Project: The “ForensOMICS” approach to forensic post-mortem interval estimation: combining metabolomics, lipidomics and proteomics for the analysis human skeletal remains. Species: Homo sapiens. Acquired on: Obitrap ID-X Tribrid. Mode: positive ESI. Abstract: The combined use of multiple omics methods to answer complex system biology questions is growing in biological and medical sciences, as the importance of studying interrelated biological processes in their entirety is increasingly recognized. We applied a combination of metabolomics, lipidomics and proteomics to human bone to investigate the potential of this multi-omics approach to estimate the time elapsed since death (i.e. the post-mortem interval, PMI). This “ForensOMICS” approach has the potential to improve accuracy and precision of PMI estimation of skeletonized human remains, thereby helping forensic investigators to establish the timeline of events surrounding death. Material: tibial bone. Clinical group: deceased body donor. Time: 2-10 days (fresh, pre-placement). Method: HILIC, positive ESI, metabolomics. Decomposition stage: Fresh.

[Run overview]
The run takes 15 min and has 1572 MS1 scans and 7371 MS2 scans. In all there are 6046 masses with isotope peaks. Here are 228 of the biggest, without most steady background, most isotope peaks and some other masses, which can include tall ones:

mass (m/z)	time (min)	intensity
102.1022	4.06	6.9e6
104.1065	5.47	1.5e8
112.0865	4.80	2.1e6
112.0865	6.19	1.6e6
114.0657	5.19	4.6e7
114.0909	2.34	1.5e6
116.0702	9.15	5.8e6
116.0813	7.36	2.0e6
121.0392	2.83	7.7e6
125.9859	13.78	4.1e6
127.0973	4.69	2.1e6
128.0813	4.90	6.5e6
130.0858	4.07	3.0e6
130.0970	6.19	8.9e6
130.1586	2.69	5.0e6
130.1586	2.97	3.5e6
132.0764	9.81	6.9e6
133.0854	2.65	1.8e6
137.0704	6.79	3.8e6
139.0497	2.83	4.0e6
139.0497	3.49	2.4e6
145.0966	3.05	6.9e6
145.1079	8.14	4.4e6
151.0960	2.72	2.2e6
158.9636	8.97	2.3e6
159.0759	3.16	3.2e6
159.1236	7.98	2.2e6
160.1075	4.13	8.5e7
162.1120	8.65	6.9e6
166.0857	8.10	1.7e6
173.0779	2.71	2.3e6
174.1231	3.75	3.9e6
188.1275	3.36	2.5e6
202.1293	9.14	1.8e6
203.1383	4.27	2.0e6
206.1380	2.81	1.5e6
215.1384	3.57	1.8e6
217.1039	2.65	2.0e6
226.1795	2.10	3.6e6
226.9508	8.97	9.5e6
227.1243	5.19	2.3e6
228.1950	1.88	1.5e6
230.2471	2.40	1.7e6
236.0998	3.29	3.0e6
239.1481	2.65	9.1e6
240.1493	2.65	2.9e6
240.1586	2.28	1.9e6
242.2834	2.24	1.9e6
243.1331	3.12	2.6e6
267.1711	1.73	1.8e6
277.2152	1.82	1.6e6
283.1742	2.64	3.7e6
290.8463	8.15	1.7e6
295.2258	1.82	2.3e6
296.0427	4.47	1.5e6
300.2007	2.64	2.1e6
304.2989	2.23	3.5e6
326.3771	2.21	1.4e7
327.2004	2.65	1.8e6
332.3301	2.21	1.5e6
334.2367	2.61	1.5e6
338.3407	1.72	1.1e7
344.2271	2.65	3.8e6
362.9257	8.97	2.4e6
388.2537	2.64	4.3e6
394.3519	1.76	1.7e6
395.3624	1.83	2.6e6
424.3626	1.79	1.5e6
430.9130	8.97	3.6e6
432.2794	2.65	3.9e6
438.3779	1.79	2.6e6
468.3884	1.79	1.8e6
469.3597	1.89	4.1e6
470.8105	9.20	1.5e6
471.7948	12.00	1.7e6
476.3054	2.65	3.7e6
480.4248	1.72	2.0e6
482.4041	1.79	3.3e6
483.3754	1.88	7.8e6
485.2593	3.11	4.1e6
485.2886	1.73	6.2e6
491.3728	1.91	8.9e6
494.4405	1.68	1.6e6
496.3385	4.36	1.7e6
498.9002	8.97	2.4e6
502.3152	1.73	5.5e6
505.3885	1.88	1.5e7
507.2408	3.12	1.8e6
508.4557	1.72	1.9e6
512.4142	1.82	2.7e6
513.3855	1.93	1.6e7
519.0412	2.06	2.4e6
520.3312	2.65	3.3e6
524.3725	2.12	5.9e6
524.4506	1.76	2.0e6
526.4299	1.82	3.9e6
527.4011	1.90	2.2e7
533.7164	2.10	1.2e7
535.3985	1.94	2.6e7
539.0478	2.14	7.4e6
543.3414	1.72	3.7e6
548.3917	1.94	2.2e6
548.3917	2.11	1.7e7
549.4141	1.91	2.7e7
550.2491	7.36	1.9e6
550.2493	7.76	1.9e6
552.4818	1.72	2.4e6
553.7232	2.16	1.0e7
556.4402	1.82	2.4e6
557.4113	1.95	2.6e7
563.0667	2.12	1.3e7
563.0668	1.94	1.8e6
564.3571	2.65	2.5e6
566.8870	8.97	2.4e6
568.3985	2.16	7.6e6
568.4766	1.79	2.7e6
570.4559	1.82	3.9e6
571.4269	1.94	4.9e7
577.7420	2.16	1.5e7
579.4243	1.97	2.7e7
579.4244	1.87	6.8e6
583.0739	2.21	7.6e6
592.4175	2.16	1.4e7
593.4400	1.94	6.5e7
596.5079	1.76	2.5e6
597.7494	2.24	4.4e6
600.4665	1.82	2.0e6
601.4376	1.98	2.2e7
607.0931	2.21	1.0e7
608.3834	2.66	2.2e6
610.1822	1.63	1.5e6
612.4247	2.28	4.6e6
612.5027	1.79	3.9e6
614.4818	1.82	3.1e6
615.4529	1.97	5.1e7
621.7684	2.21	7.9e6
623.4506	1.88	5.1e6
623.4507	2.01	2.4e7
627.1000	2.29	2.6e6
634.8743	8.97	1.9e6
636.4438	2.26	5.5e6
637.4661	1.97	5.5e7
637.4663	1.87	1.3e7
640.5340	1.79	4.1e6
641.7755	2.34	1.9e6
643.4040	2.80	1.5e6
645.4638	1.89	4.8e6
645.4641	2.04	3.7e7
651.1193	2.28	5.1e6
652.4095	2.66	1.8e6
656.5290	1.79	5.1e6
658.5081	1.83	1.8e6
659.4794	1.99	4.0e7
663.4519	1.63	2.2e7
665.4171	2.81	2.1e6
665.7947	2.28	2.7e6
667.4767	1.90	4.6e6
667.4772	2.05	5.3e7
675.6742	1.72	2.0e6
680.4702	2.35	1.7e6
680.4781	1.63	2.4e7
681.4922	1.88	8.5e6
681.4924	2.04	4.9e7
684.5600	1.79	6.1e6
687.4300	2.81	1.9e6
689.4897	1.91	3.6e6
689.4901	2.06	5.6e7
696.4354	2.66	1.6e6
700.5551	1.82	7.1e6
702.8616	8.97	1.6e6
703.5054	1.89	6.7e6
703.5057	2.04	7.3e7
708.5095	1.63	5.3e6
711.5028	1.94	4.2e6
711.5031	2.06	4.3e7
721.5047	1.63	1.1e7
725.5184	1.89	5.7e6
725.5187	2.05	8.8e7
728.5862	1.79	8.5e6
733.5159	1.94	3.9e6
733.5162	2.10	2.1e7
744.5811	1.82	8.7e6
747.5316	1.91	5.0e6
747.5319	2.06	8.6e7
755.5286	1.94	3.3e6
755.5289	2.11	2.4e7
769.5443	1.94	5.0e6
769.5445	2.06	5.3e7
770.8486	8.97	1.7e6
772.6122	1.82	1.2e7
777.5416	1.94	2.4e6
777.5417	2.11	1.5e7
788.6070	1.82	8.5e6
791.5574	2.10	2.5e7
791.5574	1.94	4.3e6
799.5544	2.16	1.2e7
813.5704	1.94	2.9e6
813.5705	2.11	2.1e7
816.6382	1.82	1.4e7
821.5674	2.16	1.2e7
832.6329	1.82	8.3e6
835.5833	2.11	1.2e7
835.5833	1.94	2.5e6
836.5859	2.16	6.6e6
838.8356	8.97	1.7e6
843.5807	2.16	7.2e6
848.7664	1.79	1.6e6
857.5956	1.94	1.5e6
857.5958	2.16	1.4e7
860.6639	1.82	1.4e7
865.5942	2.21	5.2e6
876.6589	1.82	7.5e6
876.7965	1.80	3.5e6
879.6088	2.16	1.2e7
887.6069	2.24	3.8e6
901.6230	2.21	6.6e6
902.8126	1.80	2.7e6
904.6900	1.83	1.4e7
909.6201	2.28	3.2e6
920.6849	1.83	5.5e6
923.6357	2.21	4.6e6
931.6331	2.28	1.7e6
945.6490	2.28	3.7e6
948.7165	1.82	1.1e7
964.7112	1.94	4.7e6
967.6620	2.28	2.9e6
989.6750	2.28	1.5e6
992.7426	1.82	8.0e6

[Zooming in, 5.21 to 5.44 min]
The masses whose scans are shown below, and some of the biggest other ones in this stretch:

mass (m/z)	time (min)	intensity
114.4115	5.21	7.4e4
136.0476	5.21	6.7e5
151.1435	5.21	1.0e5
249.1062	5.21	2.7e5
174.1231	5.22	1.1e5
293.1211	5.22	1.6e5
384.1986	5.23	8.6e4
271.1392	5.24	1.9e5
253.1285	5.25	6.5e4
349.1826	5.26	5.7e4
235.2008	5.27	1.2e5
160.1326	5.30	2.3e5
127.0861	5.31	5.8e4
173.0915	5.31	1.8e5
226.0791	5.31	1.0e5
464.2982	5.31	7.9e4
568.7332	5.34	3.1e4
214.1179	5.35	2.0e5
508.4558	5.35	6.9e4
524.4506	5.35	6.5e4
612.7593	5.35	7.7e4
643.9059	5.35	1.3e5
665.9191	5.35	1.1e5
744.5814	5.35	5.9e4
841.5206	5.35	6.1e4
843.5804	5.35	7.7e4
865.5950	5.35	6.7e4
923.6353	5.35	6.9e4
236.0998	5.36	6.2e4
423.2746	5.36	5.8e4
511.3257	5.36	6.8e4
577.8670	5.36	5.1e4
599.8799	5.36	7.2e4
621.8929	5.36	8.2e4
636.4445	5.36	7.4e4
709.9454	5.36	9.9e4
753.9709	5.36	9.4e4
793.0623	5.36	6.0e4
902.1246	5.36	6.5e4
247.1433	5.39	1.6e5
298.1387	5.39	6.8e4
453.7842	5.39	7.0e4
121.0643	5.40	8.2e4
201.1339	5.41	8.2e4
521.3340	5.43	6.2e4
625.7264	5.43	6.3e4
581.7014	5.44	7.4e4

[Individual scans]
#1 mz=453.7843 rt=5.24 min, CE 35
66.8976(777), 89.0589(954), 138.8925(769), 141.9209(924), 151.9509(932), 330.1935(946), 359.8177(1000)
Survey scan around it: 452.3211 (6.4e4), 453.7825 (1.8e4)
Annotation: Reads as inorganic or metal-containing ion.

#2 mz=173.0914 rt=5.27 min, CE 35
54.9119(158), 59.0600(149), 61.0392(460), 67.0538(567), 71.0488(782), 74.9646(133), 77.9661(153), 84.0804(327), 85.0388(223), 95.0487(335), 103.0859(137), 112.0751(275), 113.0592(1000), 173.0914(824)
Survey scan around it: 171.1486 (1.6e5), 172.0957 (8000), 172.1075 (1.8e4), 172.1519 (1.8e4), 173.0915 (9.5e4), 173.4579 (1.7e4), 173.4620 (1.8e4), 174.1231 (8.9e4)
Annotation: Ion C7H13N2O3+, likely [M+H]+ of C7H12N2O3; structure open.
Annotated peaks: m/z 59.0600 C2H7N2+; m/z 67.0538 C5H7+; m/z 71.0488 C4H7O+; m/z 84.0804 C5H10N+ loss of C2H3NO3; m/z 85.0388 C3H5N2O+ loss of C4H8O2; m/z 95.0487 C6H7O+ loss of CH6N2O2; m/z 103.0859 C4H11N2O+ loss of C3H2O2; m/z 112.0751 C6H10NO+ loss of CH3NO2; m/z 113.0592 C6H9O2+ loss of CH4N2O; m/z 173.0914 precursor

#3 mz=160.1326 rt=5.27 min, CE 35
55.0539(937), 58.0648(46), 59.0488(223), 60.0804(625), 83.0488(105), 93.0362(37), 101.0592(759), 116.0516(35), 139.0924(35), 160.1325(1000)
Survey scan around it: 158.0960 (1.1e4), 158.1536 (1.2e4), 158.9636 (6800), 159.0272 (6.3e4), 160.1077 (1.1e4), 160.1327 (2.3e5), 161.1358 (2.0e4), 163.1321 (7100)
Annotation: Composition C8H18NO2+; not identified further. Possibly formed in the source.
Annotated peaks: m/z 55.0539 C4H7+; m/z 58.0648 C3H8N+; m/z 59.0488 C3H7O+; m/z 60.0804 C3H10N+; m/z 83.0488 C5H7O+; m/z 101.0592 C5H9O2+ loss of C3H9N; m/z 160.1325 precursor

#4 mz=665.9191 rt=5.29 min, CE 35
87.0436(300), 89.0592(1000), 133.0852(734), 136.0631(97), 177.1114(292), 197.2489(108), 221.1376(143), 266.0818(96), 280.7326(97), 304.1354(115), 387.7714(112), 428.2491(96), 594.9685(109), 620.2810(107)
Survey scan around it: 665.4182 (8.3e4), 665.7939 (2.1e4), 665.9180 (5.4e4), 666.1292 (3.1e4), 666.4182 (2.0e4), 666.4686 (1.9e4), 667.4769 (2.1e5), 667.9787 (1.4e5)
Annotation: No confident match or formula. The spectrum may be mixed.

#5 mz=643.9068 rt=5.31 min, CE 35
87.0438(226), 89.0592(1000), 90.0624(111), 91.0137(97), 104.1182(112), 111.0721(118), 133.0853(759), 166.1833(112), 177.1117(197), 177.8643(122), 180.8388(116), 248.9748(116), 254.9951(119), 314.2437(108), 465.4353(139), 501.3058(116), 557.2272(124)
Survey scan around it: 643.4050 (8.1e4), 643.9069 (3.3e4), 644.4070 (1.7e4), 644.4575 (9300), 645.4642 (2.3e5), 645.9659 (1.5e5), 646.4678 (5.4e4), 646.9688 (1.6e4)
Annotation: Not annotated. The spectrum may be mixed.

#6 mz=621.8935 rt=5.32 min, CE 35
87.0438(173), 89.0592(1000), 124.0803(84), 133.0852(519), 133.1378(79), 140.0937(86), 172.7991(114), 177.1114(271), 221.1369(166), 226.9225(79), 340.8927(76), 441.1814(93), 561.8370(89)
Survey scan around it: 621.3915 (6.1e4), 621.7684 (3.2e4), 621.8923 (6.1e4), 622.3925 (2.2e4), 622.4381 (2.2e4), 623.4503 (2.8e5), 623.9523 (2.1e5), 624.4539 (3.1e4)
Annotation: Unknown. The spectrum may be mixed.

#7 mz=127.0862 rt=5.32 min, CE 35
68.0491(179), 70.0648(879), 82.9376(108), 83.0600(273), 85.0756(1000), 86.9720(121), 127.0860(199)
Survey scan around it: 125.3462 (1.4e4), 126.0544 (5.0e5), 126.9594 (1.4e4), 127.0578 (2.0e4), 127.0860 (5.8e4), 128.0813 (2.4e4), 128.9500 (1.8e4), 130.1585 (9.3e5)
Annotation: Composition C6H11N2O+; not identified further.
Annotated peaks: m/z 68.0491 C4H6N+ loss of C2H5NO; m/z 70.0648 C4H8N+ loss of C2H3NO; m/z 83.0600 C4H7N2+ loss of C2H4O; m/z 85.0756 C4H9N2+ loss of C2H2O; m/z 127.0860 precursor

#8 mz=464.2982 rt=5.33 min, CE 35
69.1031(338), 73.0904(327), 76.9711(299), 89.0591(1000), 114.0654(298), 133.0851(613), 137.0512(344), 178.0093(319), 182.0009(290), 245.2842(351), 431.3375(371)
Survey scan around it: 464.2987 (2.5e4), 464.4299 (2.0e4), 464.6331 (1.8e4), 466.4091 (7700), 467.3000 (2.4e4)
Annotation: Tentative composition C26H42NO6+. A better scan would help confirm this. Much of the strong signal is not assigned to this ion. The spectrum may be mixed.

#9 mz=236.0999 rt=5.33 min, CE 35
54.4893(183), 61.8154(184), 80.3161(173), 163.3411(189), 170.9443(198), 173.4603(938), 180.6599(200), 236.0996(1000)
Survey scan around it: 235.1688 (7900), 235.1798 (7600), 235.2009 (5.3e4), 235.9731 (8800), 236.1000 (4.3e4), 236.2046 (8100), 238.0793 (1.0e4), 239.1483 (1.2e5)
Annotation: Composition C9H15N3NaO3+; not identified further. Another ion of the same compound would help confirm this. Much of the strong signal is not assigned to this ion.

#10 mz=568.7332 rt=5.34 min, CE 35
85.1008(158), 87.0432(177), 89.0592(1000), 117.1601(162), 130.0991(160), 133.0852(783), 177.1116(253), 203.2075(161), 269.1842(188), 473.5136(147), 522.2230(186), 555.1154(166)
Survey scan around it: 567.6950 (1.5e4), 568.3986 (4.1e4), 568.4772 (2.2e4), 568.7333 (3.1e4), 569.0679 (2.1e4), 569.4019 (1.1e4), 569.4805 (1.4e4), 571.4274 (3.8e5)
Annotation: No confident match or formula. The spectrum may be mixed.

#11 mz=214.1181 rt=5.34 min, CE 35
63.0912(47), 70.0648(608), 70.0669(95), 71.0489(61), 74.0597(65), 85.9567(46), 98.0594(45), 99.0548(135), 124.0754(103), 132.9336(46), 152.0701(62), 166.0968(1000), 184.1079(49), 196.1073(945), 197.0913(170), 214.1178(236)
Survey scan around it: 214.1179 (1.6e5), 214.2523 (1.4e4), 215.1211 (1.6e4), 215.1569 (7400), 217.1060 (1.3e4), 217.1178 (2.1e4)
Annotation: Ion C9H16N3O3+, likely [M+H]+ of C9H15N3O3; structure open.
Annotated peaks: m/z 70.0648 C4H8N+; m/z 71.0489 C4H7O+; m/z 74.0597 C3H8NO+; m/z 98.0594 C5H8NO+; m/z 99.0548 C4H7N2O+; m/z 124.0754 C7H10NO+ loss of C2H6N2O2; m/z 152.0701 C8H10NO2+ loss of CH6N2O; m/z 166.0968 C8H12N3O+ loss of CH4O2; m/z 184.1079 C8H14N3O2+ loss of CH2O; m/z 196.1073 C9H14N3O2+ loss of H2O; m/z 197.0913 C9H13N2O3+ loss of NH3; m/z 214.1178 precursor

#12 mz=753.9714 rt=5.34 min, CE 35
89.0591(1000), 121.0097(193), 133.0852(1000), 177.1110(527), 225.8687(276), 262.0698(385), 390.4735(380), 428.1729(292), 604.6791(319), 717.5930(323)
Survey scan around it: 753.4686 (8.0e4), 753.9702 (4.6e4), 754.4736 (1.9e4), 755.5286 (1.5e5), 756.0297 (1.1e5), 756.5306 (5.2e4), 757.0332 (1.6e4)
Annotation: Unassigned. The spectrum may be mixed.

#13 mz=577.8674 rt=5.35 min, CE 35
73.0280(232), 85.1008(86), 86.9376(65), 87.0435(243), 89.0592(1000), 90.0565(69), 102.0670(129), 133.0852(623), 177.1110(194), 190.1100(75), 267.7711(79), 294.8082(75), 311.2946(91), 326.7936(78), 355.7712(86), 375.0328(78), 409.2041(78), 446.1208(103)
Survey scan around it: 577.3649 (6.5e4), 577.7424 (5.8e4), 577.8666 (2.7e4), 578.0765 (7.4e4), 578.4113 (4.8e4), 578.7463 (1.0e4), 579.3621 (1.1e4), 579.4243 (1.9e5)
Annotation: Unknown. The spectrum may be mixed.

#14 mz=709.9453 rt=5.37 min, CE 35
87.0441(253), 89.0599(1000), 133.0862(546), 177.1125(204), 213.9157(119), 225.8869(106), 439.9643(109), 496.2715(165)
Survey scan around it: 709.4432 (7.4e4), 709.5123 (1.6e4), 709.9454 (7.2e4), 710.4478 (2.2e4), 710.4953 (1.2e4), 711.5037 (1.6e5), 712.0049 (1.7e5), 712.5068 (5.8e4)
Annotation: Not annotated. The spectrum may be mixed.

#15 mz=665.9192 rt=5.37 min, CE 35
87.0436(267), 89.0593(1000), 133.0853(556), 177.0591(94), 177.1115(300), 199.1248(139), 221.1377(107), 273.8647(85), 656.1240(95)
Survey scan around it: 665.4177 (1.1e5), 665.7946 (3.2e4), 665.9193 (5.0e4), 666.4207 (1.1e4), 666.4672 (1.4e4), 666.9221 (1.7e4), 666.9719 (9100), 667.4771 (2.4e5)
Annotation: Unknown. The spectrum may be mixed.

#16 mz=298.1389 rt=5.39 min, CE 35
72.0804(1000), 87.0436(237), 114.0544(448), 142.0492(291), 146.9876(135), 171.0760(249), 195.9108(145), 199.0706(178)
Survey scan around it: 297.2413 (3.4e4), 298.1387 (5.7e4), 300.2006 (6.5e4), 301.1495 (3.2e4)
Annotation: Composition C13H20N3O5+; not identified further.
Annotated peaks: m/z 72.0804 C4H10N+; m/z 87.0436 C4H7O2+; m/z 114.0544 C5H8NO2+; m/z 142.0492 C6H8NO3+; m/z 171.0760 C7H11N2O3+; m/z 199.0706 C8H11N2O4+ loss of C5H9NO

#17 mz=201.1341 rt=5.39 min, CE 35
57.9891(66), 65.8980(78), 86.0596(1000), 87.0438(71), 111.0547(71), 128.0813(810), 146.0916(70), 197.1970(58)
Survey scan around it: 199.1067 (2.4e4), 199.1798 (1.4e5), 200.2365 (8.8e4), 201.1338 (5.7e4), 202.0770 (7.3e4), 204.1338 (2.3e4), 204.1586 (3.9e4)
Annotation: Composition C8H17N4O2+; not identified further.
Annotated peaks: m/z 86.0596 C4H8NO+; m/z 87.0438 C4H7O2+; m/z 111.0547 C5H7N2O+ loss of C3H10N2O; m/z 128.0813 C5H10N3O+ loss of C3H7NO; m/z 146.0916 C5H12N3O2+ loss of C3H5N

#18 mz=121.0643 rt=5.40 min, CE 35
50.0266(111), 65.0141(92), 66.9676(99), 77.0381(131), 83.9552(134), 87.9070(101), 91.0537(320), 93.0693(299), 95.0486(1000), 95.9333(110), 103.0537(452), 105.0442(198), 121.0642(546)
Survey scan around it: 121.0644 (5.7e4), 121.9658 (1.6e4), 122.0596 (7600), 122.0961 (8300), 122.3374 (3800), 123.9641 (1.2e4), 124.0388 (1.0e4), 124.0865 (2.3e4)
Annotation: Composition C8H9O+; not identified further.
Annotated peaks: m/z 77.0381 C6H5+ loss of C2H4O; m/z 91.0537 C7H7+ loss of CH2O; m/z 93.0693 C7H9+ loss of CO; m/z 95.0486 C6H7O+ loss of C2H2; m/z 103.0537 C8H7+ loss of H2O; m/z 121.0642 precursor

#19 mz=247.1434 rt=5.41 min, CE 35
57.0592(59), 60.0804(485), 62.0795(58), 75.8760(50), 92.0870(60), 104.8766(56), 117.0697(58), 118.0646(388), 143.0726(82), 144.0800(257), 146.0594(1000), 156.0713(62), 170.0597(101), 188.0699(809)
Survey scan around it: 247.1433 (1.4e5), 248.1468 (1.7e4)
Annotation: C14H18N2O2, seen as [M+H]+. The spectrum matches Hypaphorine, C[N+](C)(C)C(Cc1c[nH]c2ccccc12)C(=O)[O-] (MSI level 2).
Annotated peaks: m/z 60.0804 C3H10N+ protonated trimethylamine; m/z 117.0697 C9H9+; m/z 118.0646 C8H8N+ from *c1c[nH]c2ccccc12; m/z 144.0800 C10H10N+; m/z 146.0594 C9H8NO+; m/z 170.0597 C11H8NO+; m/z 188.0699 C11H10NO2+ loss of C3H9N

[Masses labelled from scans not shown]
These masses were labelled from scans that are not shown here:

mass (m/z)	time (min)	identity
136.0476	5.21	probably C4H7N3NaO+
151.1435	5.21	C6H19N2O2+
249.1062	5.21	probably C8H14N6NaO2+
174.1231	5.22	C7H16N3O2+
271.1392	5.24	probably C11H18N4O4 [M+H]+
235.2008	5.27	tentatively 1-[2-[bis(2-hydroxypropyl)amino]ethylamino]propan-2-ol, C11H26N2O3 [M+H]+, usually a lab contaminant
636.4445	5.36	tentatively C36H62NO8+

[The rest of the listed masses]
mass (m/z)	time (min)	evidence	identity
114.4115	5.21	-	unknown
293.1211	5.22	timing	probably [M+Na]+ of the molecule that gives 271.1392 (C11H18N4O4)
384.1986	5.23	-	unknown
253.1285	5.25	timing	probably [M+H-H2O]+ of the molecule that gives 271.1392 (C11H18N4O4)
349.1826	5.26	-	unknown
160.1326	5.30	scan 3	C8H18NO2+
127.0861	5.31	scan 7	C6H11N2O+
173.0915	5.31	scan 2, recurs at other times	probably C7H12N2O3 [M+H]+ (perhaps background, or a peak's tail)
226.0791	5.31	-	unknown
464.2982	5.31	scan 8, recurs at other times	tentatively C26H42NO6+ (the spectrum may be mixed) (perhaps background, or a peak's tail)
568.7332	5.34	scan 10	unknown
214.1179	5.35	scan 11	probably C9H15N3O3 [M+H]+
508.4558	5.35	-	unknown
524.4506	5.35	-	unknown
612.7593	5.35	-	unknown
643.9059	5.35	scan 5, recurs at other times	unknown (perhaps background, or a peak's tail)
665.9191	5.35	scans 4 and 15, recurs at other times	unknown (perhaps background, or a peak's tail)
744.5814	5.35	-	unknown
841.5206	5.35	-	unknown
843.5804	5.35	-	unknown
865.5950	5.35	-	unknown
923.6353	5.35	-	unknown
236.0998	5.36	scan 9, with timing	probably [M+Na]+ of the molecule that gives 214.1179 (C9H15N3O3)
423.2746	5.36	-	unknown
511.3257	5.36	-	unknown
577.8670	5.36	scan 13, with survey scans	probably an isotope peak of 577.3651
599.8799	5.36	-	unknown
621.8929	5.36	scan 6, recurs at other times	unknown (perhaps background, or a peak's tail)
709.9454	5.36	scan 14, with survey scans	probably an isotope peak of 709.4433
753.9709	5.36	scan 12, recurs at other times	unknown (perhaps background, or a peak's tail)
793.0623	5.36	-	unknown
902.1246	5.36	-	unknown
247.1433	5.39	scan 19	putatively Hypaphorine, C14H18N2O2 [M+H]+
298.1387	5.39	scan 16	C13H20N3O5+
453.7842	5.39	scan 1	probably an inorganic or metal-containing ion
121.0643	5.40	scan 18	C8H9O+
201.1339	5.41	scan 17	C8H17N4O2+
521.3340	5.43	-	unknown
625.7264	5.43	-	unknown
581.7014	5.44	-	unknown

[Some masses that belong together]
- At 5.24 min, 3 masses probably come from one molecule, C11H18N4O4: 271.1392 [M+H]+, 293.1211 [M+Na]+ and 253.1285 [M+H-H2O]+.
- At 5.35 min, 2 masses probably come from one molecule, C9H15N3O3: 214.1179 [M+H]+ and 236.0998 [M+Na]+.